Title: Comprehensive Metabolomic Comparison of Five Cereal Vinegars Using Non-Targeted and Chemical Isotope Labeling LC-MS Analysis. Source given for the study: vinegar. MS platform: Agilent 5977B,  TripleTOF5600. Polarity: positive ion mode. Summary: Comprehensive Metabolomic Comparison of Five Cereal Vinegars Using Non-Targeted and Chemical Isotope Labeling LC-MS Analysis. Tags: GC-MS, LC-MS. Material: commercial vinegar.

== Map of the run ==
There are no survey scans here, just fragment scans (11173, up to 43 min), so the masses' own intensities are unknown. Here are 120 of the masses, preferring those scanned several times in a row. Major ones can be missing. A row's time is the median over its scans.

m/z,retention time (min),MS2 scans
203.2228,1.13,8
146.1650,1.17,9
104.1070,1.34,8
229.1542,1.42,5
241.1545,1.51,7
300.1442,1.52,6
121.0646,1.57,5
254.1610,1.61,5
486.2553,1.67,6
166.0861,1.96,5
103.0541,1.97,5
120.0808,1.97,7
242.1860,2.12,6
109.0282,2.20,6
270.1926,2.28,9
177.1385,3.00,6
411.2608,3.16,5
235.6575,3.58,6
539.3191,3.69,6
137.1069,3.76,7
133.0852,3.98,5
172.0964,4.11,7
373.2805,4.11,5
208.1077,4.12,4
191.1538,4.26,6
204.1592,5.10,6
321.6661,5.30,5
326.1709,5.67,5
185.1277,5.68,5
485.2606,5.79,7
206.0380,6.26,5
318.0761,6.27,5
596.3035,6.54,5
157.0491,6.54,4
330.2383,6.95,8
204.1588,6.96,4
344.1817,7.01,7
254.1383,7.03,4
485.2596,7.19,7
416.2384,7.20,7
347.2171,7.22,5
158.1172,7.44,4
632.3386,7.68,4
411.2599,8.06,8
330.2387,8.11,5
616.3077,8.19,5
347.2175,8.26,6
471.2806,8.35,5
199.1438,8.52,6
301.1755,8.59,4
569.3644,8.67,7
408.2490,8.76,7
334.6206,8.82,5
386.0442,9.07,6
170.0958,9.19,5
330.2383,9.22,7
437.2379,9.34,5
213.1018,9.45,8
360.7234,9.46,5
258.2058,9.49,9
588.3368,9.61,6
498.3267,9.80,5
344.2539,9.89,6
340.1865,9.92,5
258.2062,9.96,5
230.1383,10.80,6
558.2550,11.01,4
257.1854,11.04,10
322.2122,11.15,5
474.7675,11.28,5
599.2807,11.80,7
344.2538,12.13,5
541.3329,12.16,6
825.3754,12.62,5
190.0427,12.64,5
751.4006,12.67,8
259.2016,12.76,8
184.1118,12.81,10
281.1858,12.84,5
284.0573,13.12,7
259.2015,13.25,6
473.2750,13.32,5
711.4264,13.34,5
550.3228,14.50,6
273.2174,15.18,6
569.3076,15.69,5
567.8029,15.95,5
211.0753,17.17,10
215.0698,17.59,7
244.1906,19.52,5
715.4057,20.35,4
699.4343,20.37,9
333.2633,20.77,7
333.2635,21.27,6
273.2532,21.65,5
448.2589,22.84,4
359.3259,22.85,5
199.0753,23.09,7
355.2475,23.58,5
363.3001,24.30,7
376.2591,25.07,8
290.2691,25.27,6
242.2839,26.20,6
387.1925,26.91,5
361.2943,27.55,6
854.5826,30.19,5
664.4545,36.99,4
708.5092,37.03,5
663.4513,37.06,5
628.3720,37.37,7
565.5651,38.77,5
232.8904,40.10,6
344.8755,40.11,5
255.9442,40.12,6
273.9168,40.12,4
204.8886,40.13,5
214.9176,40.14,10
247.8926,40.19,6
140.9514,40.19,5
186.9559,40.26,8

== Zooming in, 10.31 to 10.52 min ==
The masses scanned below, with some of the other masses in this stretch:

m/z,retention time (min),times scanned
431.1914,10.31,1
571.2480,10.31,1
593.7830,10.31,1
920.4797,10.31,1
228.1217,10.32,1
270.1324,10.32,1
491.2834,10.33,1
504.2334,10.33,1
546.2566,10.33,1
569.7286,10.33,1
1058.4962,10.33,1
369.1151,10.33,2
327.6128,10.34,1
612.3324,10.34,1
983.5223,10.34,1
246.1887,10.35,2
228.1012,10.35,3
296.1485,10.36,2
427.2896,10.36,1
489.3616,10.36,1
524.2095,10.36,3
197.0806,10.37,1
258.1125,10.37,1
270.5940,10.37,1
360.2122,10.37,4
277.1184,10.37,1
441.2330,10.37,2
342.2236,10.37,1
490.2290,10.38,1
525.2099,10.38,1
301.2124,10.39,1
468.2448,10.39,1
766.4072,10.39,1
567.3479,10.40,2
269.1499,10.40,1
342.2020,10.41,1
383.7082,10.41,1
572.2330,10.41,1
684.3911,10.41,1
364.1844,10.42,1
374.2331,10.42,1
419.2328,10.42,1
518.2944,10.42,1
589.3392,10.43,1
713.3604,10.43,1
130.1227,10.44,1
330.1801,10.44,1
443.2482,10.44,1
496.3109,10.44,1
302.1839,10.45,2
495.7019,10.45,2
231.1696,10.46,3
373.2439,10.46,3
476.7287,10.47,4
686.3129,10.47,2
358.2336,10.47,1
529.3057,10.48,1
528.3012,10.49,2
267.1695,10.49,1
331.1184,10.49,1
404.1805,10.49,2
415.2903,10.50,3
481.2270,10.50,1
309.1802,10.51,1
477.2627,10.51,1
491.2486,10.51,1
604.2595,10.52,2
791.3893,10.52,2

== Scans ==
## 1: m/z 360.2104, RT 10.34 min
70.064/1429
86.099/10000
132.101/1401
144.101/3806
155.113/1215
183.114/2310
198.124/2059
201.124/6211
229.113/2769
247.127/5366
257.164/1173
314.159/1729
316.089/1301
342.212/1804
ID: Ion formula C16H30N3O6+; adduct and structure open. A better scan would help confirm this.

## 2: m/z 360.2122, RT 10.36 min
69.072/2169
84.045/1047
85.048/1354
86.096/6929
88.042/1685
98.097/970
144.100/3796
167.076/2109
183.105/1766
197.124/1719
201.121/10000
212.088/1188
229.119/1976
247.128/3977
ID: Best ion formula, uncertain: C16H30N3O6+.

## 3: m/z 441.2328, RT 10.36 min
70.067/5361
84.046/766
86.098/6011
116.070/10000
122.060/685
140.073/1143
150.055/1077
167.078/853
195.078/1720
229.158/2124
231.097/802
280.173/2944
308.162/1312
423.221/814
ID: Likely formula C20H32N4O7 ([M+H]+, ion C20H33N4O7+). Confidence 0.86.
Structure candidates for C20H32N4O7 [M+H]+, most likely first:
  CCC(C)C(NC(=O)C(NC(=O)C1CCC(=O)N1)C(C)O)C(=O)N1CCCC1C(=O)O (in silico) (0.05)
  CC(C)CC(NC(=O)C(NC(=O)C1CCC(=O)N1)C(C)O)C(=O)N1CCCC1C(=O)O (in silico) (0.05)
  other (0.90)
Peaks:
  308.162 C15H22N3O4+
  231.097 C9H15N2O5+
  195.078 C12H9N3+•
  150.055 C8H8NO2+
  122.060 C7H8NO+
  116.070 C5H10NO2+
  86.098 C5H12N+

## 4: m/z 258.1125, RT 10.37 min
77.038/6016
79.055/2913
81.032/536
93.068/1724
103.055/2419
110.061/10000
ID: Likely formula C15H15NO3 ([M+H]+, ion C15H16NO3+). Confidence 0.84.
Peaks:
  110.061 C6H8NO+
  103.055 C8H7+
  79.055 C6H7+
  77.038 C6H5+

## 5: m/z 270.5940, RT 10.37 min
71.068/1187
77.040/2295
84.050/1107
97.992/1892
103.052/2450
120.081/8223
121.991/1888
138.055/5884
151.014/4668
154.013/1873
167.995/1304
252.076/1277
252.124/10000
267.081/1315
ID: Not annotated.

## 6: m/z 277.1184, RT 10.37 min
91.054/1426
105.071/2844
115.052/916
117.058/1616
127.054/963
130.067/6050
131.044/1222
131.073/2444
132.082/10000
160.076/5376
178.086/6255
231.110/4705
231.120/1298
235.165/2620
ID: Best ion formula, uncertain: C14H17N2O4+. This spectrum alone may not be enough to confirm it. Confidence 0.60.
Structure candidates for C14H16N2O4 [M+H]+, most likely first:
  JS-3, O=C1NC(Cc2ccc(O)c(O)c2)C(=O)N2CCCC12 (0.39)
  other (0.61)
Peaks:
  178.086 C10H12NO2+ (C4H5NO2 lost)
  160.076 C10H10NO+
  132.082 C9H10N+
  127.054 C10H7+
  117.058 C8H7N+•
  91.054 C7H7+

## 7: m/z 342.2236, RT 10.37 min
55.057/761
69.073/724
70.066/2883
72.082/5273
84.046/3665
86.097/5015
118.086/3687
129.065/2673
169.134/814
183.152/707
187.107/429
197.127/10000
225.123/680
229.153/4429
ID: Fragments with one fitting formula: 118.086 C5H12NO2+, 86.097 C5H12N+, 70.066 C4H8N+.

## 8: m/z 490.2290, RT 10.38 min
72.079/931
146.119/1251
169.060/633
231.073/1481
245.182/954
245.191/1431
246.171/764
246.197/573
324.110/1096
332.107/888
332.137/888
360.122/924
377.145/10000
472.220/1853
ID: Precursor loses H2O to 472.220.

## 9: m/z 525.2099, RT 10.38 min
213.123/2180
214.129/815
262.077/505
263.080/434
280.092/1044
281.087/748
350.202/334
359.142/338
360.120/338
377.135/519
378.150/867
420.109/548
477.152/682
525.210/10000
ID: Likely formula C24H31N5O7 ([M+Na]+, ion C24H31N5NaO7+). The selected precursor is its M+1 isotope peak. Confidence 0.74.

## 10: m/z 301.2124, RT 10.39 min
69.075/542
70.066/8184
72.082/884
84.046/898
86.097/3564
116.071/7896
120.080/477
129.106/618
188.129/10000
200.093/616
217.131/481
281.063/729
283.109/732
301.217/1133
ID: Fragments with one fitting formula: 116.071 C5H10NO2+, 86.097 C5H12N+, 70.066 C4H8N+. Ranked ion formulas (unconfirmed): C15H29N2O4+ 0.44.

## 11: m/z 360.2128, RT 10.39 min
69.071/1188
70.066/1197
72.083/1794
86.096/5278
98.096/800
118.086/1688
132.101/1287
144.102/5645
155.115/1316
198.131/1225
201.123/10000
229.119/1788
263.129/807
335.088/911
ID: Likely formula C16H29N3O6 ([M+H]+, ion C16H30N3O6+). Confidence 0.91. Class: Polypeptides. A better scan would help confirm this.
Structure candidates for C16H29N3O6 [M+H]+, most likely first:
  Asp-Ile-Ile, CCC(C)C(NC(=O)C(NC(=O)C(N)CC(=O)O)C(C)CC)C(=O)O (0.10)
  Asp-Leu-Ile, CCC(C)C(NC(=O)C(CC(C)C)NC(=O)C(N)CC(=O)O)C(=O)O (0.07)
  Asp-Leu-Leu, CC(C)CC(NC(=O)C(CC(C)C)NC(=O)C(N)CC(=O)O)C(=O)O (0.07)
  Asp-Ile-Leu, CCC(C)C(NC(=O)C(N)CC(=O)O)C(=O)NC(CC(C)C)C(=O)O (0.07)
  other (0.69)
Peaks:
  263.129 C15H19O4+
  229.119 C10H17N2O4+
  201.123 C9H17N2O3+
  144.102 C7H14NO2+
  132.101 C6H14NO2+
  118.086 C5H12NO2+
  98.096 C6H12N+
  86.096 C5H12N+
  70.066 C4H8N+

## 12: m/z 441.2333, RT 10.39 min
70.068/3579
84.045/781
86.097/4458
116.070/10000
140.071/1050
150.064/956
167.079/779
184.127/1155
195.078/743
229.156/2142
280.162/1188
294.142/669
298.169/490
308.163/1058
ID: Likely formula C20H32N4O7 ([M+H]+, ion C20H33N4O7+). Confidence 0.84.
Structure candidates for C20H32N4O7 [M+H]+, most likely first:
  CCC(C)C(NC(=O)C(NC(=O)C1CCC(=O)N1)C(C)O)C(=O)N1CCCC1C(=O)O (in silico) (0.05)
  CC(C)CC(NC(=O)C(NC(=O)C1CCC(=O)N1)C(C)O)C(=O)N1CCCC1C(=O)O (in silico) (0.05)
  other (0.90)
Peaks:
  229.156 C11H21N2O3+
  140.071 C7H10NO2+
  116.070 C5H10NO2+
  86.097 C5H12N+
  84.045 C4H6NO+

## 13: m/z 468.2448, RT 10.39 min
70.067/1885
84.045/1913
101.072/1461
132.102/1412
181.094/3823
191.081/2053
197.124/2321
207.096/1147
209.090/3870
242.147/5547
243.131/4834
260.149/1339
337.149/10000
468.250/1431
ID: Likely formula C21H33N5O7 ([M+H]+, ion C21H34N5O7+). Confidence 0.91.
Peaks:
  468.250 C21H34N5O7+ precursor
  337.149 C15H21N4O5+
  260.149 C12H22NO5+
  243.131 C6H19N4O6+
  242.147 C6H20N5O5+
  197.124 C5H17N4O4+
  191.081 C10H11N2O2+
  181.094 C4H13N4O4+
  132.102 C6H14NO2+
  84.045 C4H6NO+

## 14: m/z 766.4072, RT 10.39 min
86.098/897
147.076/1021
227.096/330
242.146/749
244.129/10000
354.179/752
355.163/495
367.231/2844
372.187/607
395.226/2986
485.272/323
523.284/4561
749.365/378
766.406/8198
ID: Likely formula C34H55N9O11 ([M+H]+, ion C34H56N9O11+). Confidence 0.91.
Peaks:
  766.406 C34H56N9O11+ precursor
  147.076 C5H11N2O3+
  86.098 C5H12N+

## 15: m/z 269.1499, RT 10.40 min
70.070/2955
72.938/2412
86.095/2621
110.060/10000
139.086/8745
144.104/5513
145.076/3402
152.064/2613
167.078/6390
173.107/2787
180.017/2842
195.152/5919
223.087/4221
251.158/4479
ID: Best ion formula, uncertain: C13H21N2O4+.

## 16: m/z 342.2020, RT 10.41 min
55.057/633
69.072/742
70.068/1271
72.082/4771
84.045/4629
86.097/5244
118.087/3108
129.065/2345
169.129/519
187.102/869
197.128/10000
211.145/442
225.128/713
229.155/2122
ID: Ion formula C16H28N3O5+; adduct and structure open. Confidence 1.00.
Structure candidates, most likely first:
  Glu-Ile-Val, CCC(C)C(NC(=O)C(N)CCC(=O)O)C(=O)NC(C(=O)O)C(C)C as [M+H-H2O]+ (0.11)
  CCC(C)C(NC(=O)C1CCC(=O)N1)C(=O)NC(C(=O)O)C(C)C as [M+H]+ (in silico) (0.09)
  other (0.80)
Peaks:
  229.155 C11H21N2O3+
  211.145 C11H19N2O2+
  197.128 C10H17N2O2+
  129.065 C5H9N2O2+
  118.087 C5H12NO2+
  86.097 C5H12N+
  84.045 C4H6NO+

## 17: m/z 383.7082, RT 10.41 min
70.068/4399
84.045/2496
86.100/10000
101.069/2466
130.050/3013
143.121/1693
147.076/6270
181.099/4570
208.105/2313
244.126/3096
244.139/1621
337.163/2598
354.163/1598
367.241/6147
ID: Fragments with one fitting formula: 130.050 C5H8NO3+, 84.045 C4H6NO+.

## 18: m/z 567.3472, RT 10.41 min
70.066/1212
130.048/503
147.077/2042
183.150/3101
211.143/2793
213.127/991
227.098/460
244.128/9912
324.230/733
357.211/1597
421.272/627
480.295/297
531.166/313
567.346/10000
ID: Likely formula C27H46N6O7 ([M+H]+, ion C27H47N6O7+). Confidence 0.98.
Structure candidates for C27H46N6O7 [M+H]+, most likely first:
  CCC(C)C(NC(=O)C1CCCN1)C(=O)NC(CC(C)C)C(=O)N1CCCC1C(=O)NC(CCC(N)=O)C(=O)O (in silico) (0.09)
  CC(C)CC(N)C(=O)N1CCCC1C(=O)NC(CC(C)C)C(=O)N1CCCC1C(=O)NC(CCC(N)=O)C(=O)O (in silico) (0.03)
  other (0.88)
Peaks:
  567.346 C27H47N6O7+ precursor
  357.211 C11H29N6O7+
  227.098 C5H15N4O6+
  211.143 C11H19N2O2+
  183.150 C10H19N2O+
  147.077 C5H11N2O3+
  70.066 C4H8N+

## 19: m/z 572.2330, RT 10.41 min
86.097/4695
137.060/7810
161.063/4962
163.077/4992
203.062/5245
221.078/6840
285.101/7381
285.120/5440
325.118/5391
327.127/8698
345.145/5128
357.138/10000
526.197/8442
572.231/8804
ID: Best ion formula, uncertain: C26H38NO13+. Confidence 0.80.
Peaks:
  572.231 C26H38NO13+ precursor
  357.138 C13H25O11+
  327.127 C12H23O10+
  325.118 C15H19NO7+•
  285.120 C10H21O9+
  285.101 C16H15NO4+•
  137.060 C8H9O2+

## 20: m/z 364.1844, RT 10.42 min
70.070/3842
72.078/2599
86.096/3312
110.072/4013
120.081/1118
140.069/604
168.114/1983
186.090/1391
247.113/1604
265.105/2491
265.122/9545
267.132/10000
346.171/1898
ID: Fragments with one fitting formula: 120.081 C8H10N+, 86.096 C5H12N+.

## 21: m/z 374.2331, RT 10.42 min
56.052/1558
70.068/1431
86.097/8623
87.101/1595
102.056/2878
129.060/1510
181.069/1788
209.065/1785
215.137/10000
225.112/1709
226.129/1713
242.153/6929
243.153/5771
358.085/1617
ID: Fragments with one fitting formula: 102.056 C4H8NO2+, 86.097 C5H12N+.

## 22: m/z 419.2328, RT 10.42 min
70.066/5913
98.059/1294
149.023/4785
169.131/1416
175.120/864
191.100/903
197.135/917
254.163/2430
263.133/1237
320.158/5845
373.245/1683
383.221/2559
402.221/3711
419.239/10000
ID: Fragments with one fitting formula: 70.066 C4H8N+.

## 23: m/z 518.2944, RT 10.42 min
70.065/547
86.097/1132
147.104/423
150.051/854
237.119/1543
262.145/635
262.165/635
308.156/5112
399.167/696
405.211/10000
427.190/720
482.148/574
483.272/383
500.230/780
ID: Fragments with one fitting formula: 86.097 C5H12N+, 70.065 C4H8N+.

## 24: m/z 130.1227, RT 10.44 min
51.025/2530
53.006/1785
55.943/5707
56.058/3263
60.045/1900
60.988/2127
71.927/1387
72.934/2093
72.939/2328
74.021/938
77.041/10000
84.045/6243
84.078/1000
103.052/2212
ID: Best ion formula, uncertain: C7H16NO+. Much of the strong signal is not assigned to this ion.

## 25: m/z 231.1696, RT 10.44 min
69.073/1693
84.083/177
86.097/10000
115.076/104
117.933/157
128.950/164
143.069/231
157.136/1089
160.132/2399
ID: Best ion formula, uncertain: C11H23N2O3+. Confidence 0.69. Class: Carboxylic acids and derivatives. A better scan would help confirm this.
Peaks:
  86.097 C5H12N+

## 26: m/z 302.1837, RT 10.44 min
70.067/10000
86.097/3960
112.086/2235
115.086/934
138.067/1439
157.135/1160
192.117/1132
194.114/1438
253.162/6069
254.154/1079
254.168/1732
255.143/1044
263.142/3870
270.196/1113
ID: Fragments with one fitting formula: 115.086 C5H11N2O+, 86.097 C5H12N+.

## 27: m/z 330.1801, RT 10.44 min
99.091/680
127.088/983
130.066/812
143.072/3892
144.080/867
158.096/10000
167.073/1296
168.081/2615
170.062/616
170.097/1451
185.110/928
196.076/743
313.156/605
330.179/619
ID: Likely formula C18H23N3O3 ([M+H]+, ion C18H24N3O3+). Confidence 0.99.
Structure candidates for C18H23N3O3 [M+H]+, most likely first:
  CC1NC(C(=O)NC(C(=O)O)C(C)C)Cc2c1[nH]c1ccccc21 (in silico) (0.13)
  other (0.87)
Peaks:
  330.179 C18H24N3O3+ precursor
  313.156 C18H21N2O3+ (NH3 lost)
  196.076 C13H10NO+
  170.097 C12H12N+
  168.081 C12H10N+
  167.073 C12H9N+•
  158.096 C11H12N+
  144.080 C10H10N+
  143.072 C10H9N+•
  130.066 C9H8N+
  127.088 C6H11N2O+
  99.091 C5H11N2+

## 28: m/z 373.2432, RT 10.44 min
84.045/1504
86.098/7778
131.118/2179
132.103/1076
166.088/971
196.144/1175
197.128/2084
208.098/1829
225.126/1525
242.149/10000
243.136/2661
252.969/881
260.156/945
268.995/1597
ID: Likely formula C17H32N4O5 ([M+H]+, ion C17H33N4O5+). Confidence 0.95.
Peaks:
  243.136 C14H17N3O+•
  242.149 C11H20N3O3+
  225.126 C14H15N3+•
  197.128 C10H17N2O2+
  196.144 C10H18N3O+
  131.118 C6H15N2O+
  84.045 C4H6NO+

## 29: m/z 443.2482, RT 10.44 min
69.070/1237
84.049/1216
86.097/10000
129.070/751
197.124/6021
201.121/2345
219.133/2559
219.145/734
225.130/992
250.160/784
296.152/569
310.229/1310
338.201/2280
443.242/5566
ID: Fragments with one fitting formula: 129.070 C10H9+, 86.097 C5H12N+, 69.070 C5H9+.

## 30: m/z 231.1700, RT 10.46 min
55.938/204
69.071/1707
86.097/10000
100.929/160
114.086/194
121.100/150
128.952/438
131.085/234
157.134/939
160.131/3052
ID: Best ion formula, uncertain: C11H23N2O3+. Confidence 0.69. Class: Carboxylic acids and derivatives. A better scan would help confirm this.
Peaks:
  157.134 C8H17N2O+ (C3H6O2 lost)
  86.097 C5H12N+

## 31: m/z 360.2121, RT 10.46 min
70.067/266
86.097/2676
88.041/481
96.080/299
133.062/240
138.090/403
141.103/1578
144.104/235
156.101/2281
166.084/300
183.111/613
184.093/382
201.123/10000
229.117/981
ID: Likely formula C16H29N3O6 ([M+H]+, ion C16H30N3O6+). Confidence 0.98. Class: Polypeptides.
Structure candidates for C16H29N3O6 [M+H]+, most likely first:
  Asp-Ile-Ile, CCC(C)C(NC(=O)C(NC(=O)C(N)CC(=O)O)C(C)CC)C(=O)O (0.11)
  Asp-Leu-Ile, CCC(C)C(NC(=O)C(CC(C)C)NC(=O)C(N)CC(=O)O)C(=O)O (0.08)
  Asp-Leu-Leu, CC(C)CC(NC(=O)C(CC(C)C)NC(=O)C(N)CC(=O)O)C(=O)O (0.07)
  Asp-Ile-Leu, CCC(C)C(NC(=O)C(N)CC(=O)O)C(=O)NC(CC(C)C)C(=O)O (0.07)
  other (0.67)
Peaks:
  229.117 C10H17N2O4+
  201.123 C9H17N2O3+
  156.101 C8H14NO2+
  141.103 C7H13N2O+
  86.097 C5H12N+

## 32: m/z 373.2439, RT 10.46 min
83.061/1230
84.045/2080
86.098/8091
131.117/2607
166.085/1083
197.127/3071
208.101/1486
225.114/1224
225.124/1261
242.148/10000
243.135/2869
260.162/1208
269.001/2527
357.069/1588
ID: Likely formula C17H32N4O5 ([M+H]+, ion C17H33N4O5+).

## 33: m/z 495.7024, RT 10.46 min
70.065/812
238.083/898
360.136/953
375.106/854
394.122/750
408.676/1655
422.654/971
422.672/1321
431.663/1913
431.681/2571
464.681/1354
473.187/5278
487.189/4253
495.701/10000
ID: Fragments with one fitting formula: 70.065 C4H8N+.

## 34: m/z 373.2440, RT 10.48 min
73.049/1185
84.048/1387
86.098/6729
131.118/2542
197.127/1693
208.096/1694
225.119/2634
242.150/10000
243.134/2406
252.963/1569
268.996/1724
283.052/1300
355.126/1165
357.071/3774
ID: Best ion formula, uncertain: C17H33N4O5+. Confidence 0.73.
Structure candidates for C17H32N4O5 [M+H]+, most likely first:
  Leu-Gln-Ile, CCC(C)C(NC(=O)C(CCC(N)=O)NC(=O)C(N)CC(C)C)C(=O)O (0.09)
  Ile-Gln-Ile, CCC(C)C(N)C(=O)NC(CCC(N)=O)C(=O)NC(C(=O)O)C(C)CC (0.08)
  Leu-Gln-Leu, CC(C)CC(N)C(=O)NC(CCC(N)=O)C(=O)NC(CC(C)C)C(=O)O (0.08)
  Gln-Ile-Leu, CCC(C)C(NC(=O)C(N)CCC(N)=O)C(=O)NC(CC(C)C)C(=O)O (0.07)
  Ile-Gln-Leu, CCC(C)C(N)C(=O)NC(CCC(N)=O)C(=O)NC(CC(C)C)C(=O)O (0.06)
  other (0.62)
Peaks:
  243.134 C11H19N2O4+
  242.150 C11H20N3O3+
  225.119 C6H17N4O5+
  131.118 C6H15N2O+
  86.098 C5H12N+

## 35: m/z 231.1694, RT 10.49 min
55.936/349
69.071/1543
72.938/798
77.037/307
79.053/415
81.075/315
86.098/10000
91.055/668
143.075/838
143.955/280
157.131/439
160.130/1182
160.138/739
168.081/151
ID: Likely formula C11H22N2O3 ([M+H]+, ion C11H23N2O3+). Confidence 0.71.
Peaks:
  91.055 C7H7+
  86.098 C5H12N+
  69.071 C5H9+

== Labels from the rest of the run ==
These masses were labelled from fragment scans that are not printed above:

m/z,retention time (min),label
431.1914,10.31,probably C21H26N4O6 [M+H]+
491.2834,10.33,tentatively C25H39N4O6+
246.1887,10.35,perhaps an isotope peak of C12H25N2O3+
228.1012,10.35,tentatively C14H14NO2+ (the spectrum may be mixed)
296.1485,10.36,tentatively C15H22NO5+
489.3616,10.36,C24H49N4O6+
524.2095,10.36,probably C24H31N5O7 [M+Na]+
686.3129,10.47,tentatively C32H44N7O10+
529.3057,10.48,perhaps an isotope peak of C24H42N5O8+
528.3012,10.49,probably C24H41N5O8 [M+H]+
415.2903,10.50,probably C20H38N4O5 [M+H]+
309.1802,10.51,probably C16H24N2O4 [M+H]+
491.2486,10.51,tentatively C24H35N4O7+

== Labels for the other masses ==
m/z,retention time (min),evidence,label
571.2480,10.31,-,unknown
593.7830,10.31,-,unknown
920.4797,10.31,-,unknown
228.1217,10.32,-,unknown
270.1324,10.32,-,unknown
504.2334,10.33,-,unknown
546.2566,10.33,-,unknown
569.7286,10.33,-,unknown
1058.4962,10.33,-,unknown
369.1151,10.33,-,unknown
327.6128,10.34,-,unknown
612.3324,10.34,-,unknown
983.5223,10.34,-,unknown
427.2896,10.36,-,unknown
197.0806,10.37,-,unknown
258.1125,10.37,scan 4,probably C15H15NO3 [M+H]+
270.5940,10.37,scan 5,unknown
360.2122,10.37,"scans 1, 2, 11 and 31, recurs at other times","probably C16H29N3O6 [M+H]+ (perhaps background, or a peak's tail)"
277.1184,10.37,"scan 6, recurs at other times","tentatively C14H17N2O4+ (perhaps background, or a peak's tail)"
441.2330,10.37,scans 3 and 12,probably C20H32N4O7 [M+H]+
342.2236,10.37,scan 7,unknown
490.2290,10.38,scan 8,unknown
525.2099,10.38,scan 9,perhaps an isotope peak of C24H31N5NaO7+
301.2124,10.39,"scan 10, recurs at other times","unknown (perhaps background, or a peak's tail)"
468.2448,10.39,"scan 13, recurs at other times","probably C21H33N5O7 [M+H]+ (perhaps background, or a peak's tail)"
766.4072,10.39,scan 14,probably C34H55N9O11 [M+H]+
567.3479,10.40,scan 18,probably C27H46N6O7 [M+H]+
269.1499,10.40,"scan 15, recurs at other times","tentatively C13H21N2O4+ (perhaps background, or a peak's tail)"
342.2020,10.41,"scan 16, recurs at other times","C16H28N3O5+ (perhaps background, or a peak's tail)"
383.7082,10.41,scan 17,unknown
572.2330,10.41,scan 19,tentatively C26H38NO13+
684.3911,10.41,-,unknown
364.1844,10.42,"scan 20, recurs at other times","unknown (perhaps background, or a peak's tail)"
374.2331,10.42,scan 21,unknown
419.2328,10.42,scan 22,unknown
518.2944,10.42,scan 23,unknown
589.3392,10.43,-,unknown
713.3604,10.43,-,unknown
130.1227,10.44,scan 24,tentatively C7H16NO+ (the spectrum may be mixed)
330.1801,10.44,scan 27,probably C18H23N3O3 [M+H]+
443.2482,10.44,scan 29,unknown
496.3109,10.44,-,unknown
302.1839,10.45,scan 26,unknown
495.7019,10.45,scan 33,unknown
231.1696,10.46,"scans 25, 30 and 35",probably C11H22N2O3 [M+H]+
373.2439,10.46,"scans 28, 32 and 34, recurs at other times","probably C17H32N4O5 [M+H]+ (perhaps background, or a peak's tail)"
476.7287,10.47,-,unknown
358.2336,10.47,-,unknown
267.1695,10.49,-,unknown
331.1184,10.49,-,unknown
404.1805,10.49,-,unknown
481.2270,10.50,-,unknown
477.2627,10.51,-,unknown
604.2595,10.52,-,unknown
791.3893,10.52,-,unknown